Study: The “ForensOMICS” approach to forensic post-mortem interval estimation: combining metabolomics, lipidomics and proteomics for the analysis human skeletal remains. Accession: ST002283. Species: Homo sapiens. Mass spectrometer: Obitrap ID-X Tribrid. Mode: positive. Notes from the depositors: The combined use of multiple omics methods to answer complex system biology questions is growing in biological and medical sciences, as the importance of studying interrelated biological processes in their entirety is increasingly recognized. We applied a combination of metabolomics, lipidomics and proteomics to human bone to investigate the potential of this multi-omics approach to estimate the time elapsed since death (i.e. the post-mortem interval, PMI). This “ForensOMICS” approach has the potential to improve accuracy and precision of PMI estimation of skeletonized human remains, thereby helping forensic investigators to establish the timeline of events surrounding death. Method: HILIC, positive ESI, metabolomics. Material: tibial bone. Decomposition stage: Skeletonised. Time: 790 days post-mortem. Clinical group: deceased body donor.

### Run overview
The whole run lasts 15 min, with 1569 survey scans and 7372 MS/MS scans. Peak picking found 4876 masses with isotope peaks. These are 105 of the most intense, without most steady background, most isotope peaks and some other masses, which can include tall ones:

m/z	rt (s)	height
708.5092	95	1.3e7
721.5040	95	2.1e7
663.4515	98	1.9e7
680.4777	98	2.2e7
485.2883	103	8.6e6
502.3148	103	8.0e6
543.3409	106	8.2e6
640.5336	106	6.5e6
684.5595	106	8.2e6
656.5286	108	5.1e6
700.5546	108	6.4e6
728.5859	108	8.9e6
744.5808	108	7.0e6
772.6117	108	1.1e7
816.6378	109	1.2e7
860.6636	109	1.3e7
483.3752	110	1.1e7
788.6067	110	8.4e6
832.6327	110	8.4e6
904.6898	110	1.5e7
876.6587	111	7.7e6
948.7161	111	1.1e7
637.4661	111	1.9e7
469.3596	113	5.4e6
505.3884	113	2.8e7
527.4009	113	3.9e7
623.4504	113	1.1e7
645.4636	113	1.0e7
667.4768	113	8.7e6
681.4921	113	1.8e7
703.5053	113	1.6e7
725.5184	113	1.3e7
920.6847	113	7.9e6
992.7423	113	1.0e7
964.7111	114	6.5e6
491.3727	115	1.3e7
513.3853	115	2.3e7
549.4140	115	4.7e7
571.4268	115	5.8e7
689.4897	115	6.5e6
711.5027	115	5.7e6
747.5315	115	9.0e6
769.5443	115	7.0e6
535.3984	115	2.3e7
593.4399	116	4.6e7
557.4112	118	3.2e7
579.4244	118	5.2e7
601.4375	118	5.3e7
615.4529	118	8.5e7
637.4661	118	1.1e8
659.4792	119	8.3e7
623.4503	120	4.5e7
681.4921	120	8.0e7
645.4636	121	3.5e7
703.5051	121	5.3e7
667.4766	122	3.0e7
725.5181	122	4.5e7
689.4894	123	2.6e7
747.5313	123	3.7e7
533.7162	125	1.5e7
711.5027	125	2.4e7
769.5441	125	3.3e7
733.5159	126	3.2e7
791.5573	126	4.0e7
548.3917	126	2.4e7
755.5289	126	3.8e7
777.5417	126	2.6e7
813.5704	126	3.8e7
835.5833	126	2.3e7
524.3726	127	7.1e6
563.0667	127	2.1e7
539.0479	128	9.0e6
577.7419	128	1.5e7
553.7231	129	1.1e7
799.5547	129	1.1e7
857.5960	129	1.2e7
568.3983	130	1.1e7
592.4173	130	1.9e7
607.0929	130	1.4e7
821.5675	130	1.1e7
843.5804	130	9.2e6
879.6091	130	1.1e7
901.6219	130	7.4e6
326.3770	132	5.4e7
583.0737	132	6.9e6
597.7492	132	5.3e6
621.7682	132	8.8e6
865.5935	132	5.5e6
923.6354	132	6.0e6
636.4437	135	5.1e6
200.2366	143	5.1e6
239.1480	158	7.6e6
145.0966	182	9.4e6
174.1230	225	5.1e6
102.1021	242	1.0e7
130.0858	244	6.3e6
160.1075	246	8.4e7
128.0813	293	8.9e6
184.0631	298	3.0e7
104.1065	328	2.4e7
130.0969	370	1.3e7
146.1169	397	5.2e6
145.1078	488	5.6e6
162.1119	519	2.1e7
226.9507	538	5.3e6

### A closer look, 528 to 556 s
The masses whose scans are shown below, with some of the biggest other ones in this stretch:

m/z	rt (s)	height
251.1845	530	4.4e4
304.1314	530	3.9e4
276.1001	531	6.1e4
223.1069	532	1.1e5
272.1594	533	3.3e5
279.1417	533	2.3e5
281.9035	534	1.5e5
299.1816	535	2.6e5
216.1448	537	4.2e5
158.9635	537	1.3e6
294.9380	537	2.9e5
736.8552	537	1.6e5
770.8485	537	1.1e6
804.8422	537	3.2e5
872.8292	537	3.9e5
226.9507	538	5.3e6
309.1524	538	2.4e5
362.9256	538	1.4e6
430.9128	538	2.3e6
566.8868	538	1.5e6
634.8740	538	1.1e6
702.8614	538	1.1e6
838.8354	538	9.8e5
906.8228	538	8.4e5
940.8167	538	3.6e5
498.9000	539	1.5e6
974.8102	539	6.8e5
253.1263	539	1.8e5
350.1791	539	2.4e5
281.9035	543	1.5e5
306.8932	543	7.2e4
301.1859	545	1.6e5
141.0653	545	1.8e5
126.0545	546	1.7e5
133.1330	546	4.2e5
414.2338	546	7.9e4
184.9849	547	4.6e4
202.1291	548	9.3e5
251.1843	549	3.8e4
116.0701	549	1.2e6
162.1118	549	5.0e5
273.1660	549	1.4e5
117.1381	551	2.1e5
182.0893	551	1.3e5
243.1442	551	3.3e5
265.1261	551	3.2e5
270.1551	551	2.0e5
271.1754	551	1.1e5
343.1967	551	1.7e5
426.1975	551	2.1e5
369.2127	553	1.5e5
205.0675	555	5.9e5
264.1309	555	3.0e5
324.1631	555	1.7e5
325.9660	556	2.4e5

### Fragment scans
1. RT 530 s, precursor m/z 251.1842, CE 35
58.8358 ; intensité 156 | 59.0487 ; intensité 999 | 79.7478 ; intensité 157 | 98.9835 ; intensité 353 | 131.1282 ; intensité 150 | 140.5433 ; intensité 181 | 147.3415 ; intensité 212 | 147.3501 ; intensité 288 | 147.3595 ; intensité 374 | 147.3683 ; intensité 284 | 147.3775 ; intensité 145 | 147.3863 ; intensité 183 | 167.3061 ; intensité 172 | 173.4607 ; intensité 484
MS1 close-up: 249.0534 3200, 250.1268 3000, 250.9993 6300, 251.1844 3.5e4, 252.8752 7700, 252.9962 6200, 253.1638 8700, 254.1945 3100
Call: Likely formula C12H26O5 ([M+H]+, ion C12H27O5+). Some main peaks are unassigned, so the spectrum may be mixed.

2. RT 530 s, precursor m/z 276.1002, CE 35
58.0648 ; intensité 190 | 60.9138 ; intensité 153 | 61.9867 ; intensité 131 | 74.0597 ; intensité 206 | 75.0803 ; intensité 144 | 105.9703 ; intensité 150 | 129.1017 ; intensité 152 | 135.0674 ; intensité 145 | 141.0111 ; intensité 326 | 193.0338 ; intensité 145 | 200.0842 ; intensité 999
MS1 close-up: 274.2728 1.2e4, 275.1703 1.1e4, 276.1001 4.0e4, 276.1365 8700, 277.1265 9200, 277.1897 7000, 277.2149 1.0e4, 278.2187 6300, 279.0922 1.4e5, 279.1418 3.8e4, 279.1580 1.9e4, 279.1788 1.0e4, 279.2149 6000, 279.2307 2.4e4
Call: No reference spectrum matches. Formula candidates: C10H18N3O4S+, score 0.87. The first would be C10H17N3O4S as [M+H]+. Assuming C10H18N3O4S+: fragment formulas: 200.0842 C8H14N3OS+, 141.0111 C5H5N2OS+, 129.1017 C6H13N2O+, 75.0803 C4H11O+, 74.0597 C3H8NO+, 58.0648 C3H8N+.

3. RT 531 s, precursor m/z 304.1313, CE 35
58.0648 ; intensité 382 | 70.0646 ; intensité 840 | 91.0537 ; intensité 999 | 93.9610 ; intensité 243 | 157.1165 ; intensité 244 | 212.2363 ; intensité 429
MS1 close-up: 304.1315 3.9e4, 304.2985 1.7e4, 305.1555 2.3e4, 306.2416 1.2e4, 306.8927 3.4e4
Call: Likely formula C12H21N3O4S ([M+H]+, ion C12H22N3O4S+). Class: Carboxylic acids and derivatives. A better scan would help confirm this.
Chance of each structure for C12H21N3O4S [M+H]+: Pro-Met-Gly, CSCCC(NC(=O)C1CCCN1)C(=O)NCC(=O)O (0.45) | something else (0.55)
Peak formulas, by exact mass: 58.0648 C3H8N+ | 70.0646 C4H8N+ | 91.0537 C7H7+

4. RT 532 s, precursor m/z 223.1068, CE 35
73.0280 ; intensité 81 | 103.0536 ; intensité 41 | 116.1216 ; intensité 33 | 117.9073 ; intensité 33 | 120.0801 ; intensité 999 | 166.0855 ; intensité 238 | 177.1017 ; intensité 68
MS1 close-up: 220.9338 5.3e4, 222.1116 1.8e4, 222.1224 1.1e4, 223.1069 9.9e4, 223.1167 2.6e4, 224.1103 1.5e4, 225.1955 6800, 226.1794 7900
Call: [M+H]+ of C11H14N2O3: Glycyl-phenylalanine, NCC(=O)NC(Cc1ccccc1)C(=O)O, or an isomer much like it. Class: Carboxylic acids and derivatives.
Peak formulas, by exact mass: 73.0280 C3H5O2+ loss of C8H10N2O | 103.0536 C8H7+ loss of C3H8N2O3 | 120.0801 C8H10N+ loss of C3H5NO3 | 166.0855 C9H12NO2+ loss of C2H3NO | 177.1017 C10H13N2O+ loss of CH2O2

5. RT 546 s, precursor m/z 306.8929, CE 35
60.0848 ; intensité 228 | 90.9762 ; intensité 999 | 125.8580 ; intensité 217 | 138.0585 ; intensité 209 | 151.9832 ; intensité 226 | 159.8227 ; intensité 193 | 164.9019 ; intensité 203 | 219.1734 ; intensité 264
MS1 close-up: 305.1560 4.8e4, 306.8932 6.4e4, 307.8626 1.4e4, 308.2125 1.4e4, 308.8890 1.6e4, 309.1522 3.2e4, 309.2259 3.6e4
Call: Likely inorganic or metal-containing ion.

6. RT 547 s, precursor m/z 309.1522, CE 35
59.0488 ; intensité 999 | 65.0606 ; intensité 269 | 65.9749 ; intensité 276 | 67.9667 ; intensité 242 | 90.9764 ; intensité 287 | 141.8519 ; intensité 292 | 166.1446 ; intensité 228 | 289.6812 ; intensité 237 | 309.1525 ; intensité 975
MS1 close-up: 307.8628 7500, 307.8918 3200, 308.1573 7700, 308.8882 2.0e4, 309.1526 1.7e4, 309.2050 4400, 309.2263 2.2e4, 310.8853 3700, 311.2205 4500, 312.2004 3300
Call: Tentative composition C12H22N4NaO4+. A better scan would help confirm this. The spectrum may be mixed.

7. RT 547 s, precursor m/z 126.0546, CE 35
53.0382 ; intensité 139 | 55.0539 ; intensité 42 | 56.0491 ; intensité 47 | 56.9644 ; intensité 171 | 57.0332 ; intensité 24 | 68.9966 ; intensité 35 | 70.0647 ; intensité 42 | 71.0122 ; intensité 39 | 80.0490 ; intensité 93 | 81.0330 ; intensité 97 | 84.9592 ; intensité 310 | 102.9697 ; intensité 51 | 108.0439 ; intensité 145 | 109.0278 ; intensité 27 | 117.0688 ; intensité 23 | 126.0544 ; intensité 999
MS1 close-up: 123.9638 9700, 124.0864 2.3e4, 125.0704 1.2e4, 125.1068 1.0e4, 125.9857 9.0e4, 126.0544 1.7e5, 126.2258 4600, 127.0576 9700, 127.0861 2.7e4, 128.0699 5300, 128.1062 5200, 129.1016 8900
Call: Composition C6H8NO2+; not identified further. May be an in-source fragment.
Peak formulas, by exact mass: 53.0382 C4H5+ loss of C2H3NO2 | 55.0539 C4H7+ loss of C2HNO2 | 56.0491 C3H6N+ loss of C3H2O2 | 57.0332 C3H5O+ loss of C3H3NO | 68.9966 C3HO2+ loss of C3H7N | 70.0647 C4H8N+ loss of C2O2 | 71.0122 C3H3O2+ loss of C3H5N | 80.0490 C5H6N+ loss of CH2O2 | 81.0330 C5H5O+ loss of CH3NO | 108.0439 C6H6NO+ loss of H2O | 109.0278 C6H5O2+ loss of NH3 | 126.0544 C6H8NO2+ (precursor)

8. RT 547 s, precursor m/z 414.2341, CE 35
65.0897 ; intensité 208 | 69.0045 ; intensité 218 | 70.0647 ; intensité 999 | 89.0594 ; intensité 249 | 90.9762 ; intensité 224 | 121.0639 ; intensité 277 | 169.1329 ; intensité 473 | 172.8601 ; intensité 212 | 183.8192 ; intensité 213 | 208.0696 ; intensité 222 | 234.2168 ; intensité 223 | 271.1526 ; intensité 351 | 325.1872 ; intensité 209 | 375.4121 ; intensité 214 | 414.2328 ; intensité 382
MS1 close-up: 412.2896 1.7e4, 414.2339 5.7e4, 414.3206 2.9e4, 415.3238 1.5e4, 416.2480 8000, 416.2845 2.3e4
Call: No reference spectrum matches. Formula: undetermined.

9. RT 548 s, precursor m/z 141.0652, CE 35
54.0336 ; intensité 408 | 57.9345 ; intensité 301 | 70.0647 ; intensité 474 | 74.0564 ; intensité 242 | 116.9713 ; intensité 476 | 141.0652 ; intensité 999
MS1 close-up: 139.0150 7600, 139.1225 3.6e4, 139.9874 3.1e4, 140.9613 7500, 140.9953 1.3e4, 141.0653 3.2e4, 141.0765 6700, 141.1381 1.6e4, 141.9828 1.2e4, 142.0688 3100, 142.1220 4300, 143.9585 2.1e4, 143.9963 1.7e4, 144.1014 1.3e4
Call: Composition C6H9N2O2+; not identified further. The spectrum may be mixed.

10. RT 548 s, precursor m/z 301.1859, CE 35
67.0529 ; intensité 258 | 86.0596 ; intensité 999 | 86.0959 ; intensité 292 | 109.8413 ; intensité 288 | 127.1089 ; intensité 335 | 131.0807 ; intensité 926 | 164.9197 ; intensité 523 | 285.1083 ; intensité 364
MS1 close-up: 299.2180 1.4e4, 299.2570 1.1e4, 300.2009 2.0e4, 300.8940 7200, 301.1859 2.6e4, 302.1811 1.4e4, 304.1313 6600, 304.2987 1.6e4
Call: Likely formula C13H24N4O4 ([M+H]+, ion C13H25N4O4+). Class: Carboxylic acids and derivatives. A better scan would help confirm this.
Chance of each structure for C13H24N4O4 [M+H]+: CC(C)CC(N)C(=O)NCC(=O)N1CC(O)CC1C(N)=O (in silico) (0.13) | CCC(C)C(N)C(=O)NCC(=O)N1CC(O)CC1C(N)=O (in silico) (0.07) | something else (0.80)
Peak formulas, by exact mass: 67.0529 C5H7+ | 86.0596 C4H8NO+ | 86.0959 C5H12N+ | 131.0807 C5H11N2O2+ loss of C8H14N2O2

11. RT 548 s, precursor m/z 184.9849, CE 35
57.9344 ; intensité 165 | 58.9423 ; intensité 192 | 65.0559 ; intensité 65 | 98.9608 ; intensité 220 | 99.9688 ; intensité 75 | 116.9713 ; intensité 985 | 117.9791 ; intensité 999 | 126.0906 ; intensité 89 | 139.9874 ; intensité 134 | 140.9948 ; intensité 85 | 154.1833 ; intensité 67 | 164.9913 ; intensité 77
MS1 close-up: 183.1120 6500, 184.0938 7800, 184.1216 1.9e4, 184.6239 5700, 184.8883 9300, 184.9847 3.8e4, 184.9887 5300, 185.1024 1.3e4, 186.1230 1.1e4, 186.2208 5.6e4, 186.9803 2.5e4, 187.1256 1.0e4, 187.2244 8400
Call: Likely inorganic or metal-containing ion.

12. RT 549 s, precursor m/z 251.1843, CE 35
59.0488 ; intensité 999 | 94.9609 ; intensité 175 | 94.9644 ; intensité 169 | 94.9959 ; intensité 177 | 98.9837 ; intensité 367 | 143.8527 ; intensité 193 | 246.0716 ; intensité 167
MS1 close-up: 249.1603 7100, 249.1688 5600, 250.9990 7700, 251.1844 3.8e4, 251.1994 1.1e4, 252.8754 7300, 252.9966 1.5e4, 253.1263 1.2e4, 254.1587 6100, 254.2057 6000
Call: Tentative composition C12H27O5+. Some main peaks are unassigned, so the spectrum may be mixed.

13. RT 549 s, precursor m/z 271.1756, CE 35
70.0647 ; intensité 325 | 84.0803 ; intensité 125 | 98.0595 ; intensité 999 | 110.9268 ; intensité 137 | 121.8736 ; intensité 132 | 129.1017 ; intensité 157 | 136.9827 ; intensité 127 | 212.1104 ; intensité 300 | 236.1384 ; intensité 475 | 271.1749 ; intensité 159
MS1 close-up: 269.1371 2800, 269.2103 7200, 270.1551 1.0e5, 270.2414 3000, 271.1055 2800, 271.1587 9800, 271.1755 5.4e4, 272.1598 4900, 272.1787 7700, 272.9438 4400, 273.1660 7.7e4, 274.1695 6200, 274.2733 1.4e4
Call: Likely formula C12H22N4O3 ([M+H]+, ion C12H23N4O3+).
Chance of each structure for C12H22N4O3 [M+H]+: NCCCCC(NC(=O)C1CCCN1C=O)C(N)=O (in silico) (0.20) | something else (0.80)
Peak formulas, by exact mass: 70.0647 C4H8N+ | 84.0803 C5H10N+ loss of C7H13N3O3 | 98.0595 C5H8NO+ loss of C7H15N3O2 | 129.1017 C6H13N2O+ loss of C6H10N2O2 | 236.1384 C12H18N3O2+ loss of H2O + NH3 | 271.1749 C12H23N4O3+ (precursor)

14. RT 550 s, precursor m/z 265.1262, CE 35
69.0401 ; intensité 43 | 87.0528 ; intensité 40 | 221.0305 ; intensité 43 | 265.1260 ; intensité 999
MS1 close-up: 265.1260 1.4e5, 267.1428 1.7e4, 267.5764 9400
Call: Composition C10H18N4NaO3+; not identified further. Another ion of the same compound would help confirm this.

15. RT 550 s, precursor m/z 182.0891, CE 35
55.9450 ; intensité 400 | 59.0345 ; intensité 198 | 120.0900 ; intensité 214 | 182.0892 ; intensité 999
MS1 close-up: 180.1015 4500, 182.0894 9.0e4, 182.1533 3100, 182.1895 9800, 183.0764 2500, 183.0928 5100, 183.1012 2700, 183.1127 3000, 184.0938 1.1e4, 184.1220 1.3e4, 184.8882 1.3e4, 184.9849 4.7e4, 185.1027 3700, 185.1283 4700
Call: Composition C6H13N3NaO2+; not identified further. Another ion of the same compound would help confirm this.

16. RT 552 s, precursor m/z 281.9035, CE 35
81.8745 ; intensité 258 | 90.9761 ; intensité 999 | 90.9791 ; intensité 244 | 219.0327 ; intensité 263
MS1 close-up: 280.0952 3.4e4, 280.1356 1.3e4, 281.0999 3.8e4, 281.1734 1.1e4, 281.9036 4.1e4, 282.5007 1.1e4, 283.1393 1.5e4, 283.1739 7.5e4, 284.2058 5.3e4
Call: Likely inorganic or metal-containing ion.

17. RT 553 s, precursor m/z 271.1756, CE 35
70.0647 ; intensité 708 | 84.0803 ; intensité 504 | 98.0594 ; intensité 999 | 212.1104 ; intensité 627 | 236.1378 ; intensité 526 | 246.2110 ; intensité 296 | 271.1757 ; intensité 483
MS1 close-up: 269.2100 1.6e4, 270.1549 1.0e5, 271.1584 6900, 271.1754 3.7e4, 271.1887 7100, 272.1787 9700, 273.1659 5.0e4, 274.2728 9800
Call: Likely formula C12H22N4O3 ([M+H]+, ion C12H23N4O3+).
Chance of each structure for C12H22N4O3 [M+H]+: NCCCCC(NC(=O)C1CCCN1C=O)C(N)=O (in silico) (0.20) | something else (0.80)
Peak formulas, by exact mass: 70.0647 C4H8N+ | 84.0803 C5H10N+ loss of C7H13N3O3 | 98.0594 C5H8NO+ loss of C7H15N3O2 | 236.1378 C12H18N3O2+ loss of H2O + NH3 | 271.1757 C12H23N4O3+ (precursor)

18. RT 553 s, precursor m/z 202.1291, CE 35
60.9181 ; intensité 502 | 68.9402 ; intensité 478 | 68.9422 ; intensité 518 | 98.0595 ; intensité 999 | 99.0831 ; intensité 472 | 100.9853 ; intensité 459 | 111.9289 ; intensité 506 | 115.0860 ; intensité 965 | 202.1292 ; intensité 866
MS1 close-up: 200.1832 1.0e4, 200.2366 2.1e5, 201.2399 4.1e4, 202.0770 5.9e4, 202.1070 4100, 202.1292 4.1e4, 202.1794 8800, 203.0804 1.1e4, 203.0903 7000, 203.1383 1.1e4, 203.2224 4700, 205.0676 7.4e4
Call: Composition C7H16N5O2+; not identified further. A better scan would help confirm this. The spectrum may be mixed.

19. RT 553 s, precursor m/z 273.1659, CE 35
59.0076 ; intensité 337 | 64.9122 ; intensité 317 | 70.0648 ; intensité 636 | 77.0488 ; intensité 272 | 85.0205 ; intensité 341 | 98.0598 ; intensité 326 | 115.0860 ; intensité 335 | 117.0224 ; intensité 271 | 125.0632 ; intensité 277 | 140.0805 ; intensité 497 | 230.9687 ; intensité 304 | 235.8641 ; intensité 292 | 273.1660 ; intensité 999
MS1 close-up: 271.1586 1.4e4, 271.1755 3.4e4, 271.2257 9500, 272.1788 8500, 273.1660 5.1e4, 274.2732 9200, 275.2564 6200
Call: Composition C10H21N6O3+; not identified further. A better scan would help confirm this.

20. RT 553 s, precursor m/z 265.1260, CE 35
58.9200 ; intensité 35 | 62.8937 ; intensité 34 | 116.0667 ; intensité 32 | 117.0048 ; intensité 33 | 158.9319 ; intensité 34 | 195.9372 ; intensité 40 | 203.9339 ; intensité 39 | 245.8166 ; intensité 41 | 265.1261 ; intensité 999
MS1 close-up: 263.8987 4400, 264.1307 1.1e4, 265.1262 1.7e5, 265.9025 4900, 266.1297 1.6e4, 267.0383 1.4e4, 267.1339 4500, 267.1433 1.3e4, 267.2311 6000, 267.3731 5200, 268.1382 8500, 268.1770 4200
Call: Composition C10H18N4NaO3+; not identified further. Another ion of the same compound would help confirm this.

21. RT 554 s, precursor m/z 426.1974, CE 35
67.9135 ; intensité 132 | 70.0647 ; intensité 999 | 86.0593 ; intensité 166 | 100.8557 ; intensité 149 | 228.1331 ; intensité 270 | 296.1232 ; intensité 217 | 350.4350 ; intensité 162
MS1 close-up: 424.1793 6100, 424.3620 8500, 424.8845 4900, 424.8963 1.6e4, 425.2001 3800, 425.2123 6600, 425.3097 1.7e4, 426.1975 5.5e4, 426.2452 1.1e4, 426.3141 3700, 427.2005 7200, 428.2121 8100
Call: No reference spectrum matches. Formula: undetermined.

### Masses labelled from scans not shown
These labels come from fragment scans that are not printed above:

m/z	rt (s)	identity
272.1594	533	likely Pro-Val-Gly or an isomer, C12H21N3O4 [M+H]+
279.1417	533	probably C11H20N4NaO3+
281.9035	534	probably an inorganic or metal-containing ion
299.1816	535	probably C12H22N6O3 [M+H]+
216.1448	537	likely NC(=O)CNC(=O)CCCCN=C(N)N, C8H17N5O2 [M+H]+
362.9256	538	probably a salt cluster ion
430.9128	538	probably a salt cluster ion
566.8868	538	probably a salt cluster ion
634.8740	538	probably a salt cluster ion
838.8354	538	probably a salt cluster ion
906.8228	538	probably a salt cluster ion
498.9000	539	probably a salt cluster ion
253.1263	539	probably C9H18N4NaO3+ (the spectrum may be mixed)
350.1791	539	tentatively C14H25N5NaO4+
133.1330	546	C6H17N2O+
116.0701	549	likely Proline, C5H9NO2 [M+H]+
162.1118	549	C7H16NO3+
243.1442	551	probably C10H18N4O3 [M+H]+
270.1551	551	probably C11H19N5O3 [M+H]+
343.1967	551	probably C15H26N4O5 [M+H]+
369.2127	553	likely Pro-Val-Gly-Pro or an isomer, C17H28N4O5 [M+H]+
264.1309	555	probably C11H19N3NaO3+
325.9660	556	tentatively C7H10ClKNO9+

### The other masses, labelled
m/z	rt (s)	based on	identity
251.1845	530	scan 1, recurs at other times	probably C12H26O5 [M+H]+ (the spectrum may be mixed) (perhaps background, or a peak's tail)
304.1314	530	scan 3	probably C12H21N3O4S [M+H]+
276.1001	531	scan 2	unknown
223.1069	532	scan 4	Glycyl-phenylalanine or an isomer, C11H14N2O3 [M+H]+
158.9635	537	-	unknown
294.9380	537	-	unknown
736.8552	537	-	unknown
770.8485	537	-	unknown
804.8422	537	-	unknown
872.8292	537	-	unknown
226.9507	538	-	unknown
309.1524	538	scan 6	tentatively C12H22N4NaO4+ (the spectrum may be mixed)
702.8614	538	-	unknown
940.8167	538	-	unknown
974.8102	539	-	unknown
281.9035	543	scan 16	probably an inorganic or metal-containing ion
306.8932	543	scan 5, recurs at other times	probably an inorganic or metal-containing ion (perhaps background, or a peak's tail)
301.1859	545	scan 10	probably C13H24N4O4 [M+H]+
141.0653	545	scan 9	probably C6H9N2O2+ (the spectrum may be mixed)
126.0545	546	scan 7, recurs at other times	C6H8NO2+ (perhaps background, or a peak's tail)
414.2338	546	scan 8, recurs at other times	unknown (perhaps background, or a peak's tail)
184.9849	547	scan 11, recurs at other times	probably an inorganic or metal-containing ion (perhaps background, or a peak's tail)
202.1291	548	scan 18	probably C7H16N5O2+ (the spectrum may be mixed)
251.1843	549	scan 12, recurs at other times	tentatively C12H27O5+ (the spectrum may be mixed) (perhaps background, or a peak's tail)
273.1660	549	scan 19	probably C10H21N6O3+
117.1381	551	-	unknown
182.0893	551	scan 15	probably C6H13N3NaO2+
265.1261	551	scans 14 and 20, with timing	probably [M+Na]+ of the molecule that gives 243.1442 (C10H18N4O3)
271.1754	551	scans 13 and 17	probably C12H22N4O3 [M+H]+
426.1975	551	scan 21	unknown
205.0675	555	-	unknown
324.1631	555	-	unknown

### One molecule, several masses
- At 551 s, 2 masses probably come from one molecule, C10H18N4O3: 243.1442 [M+H]+ and 265.1261 [M+Na]+.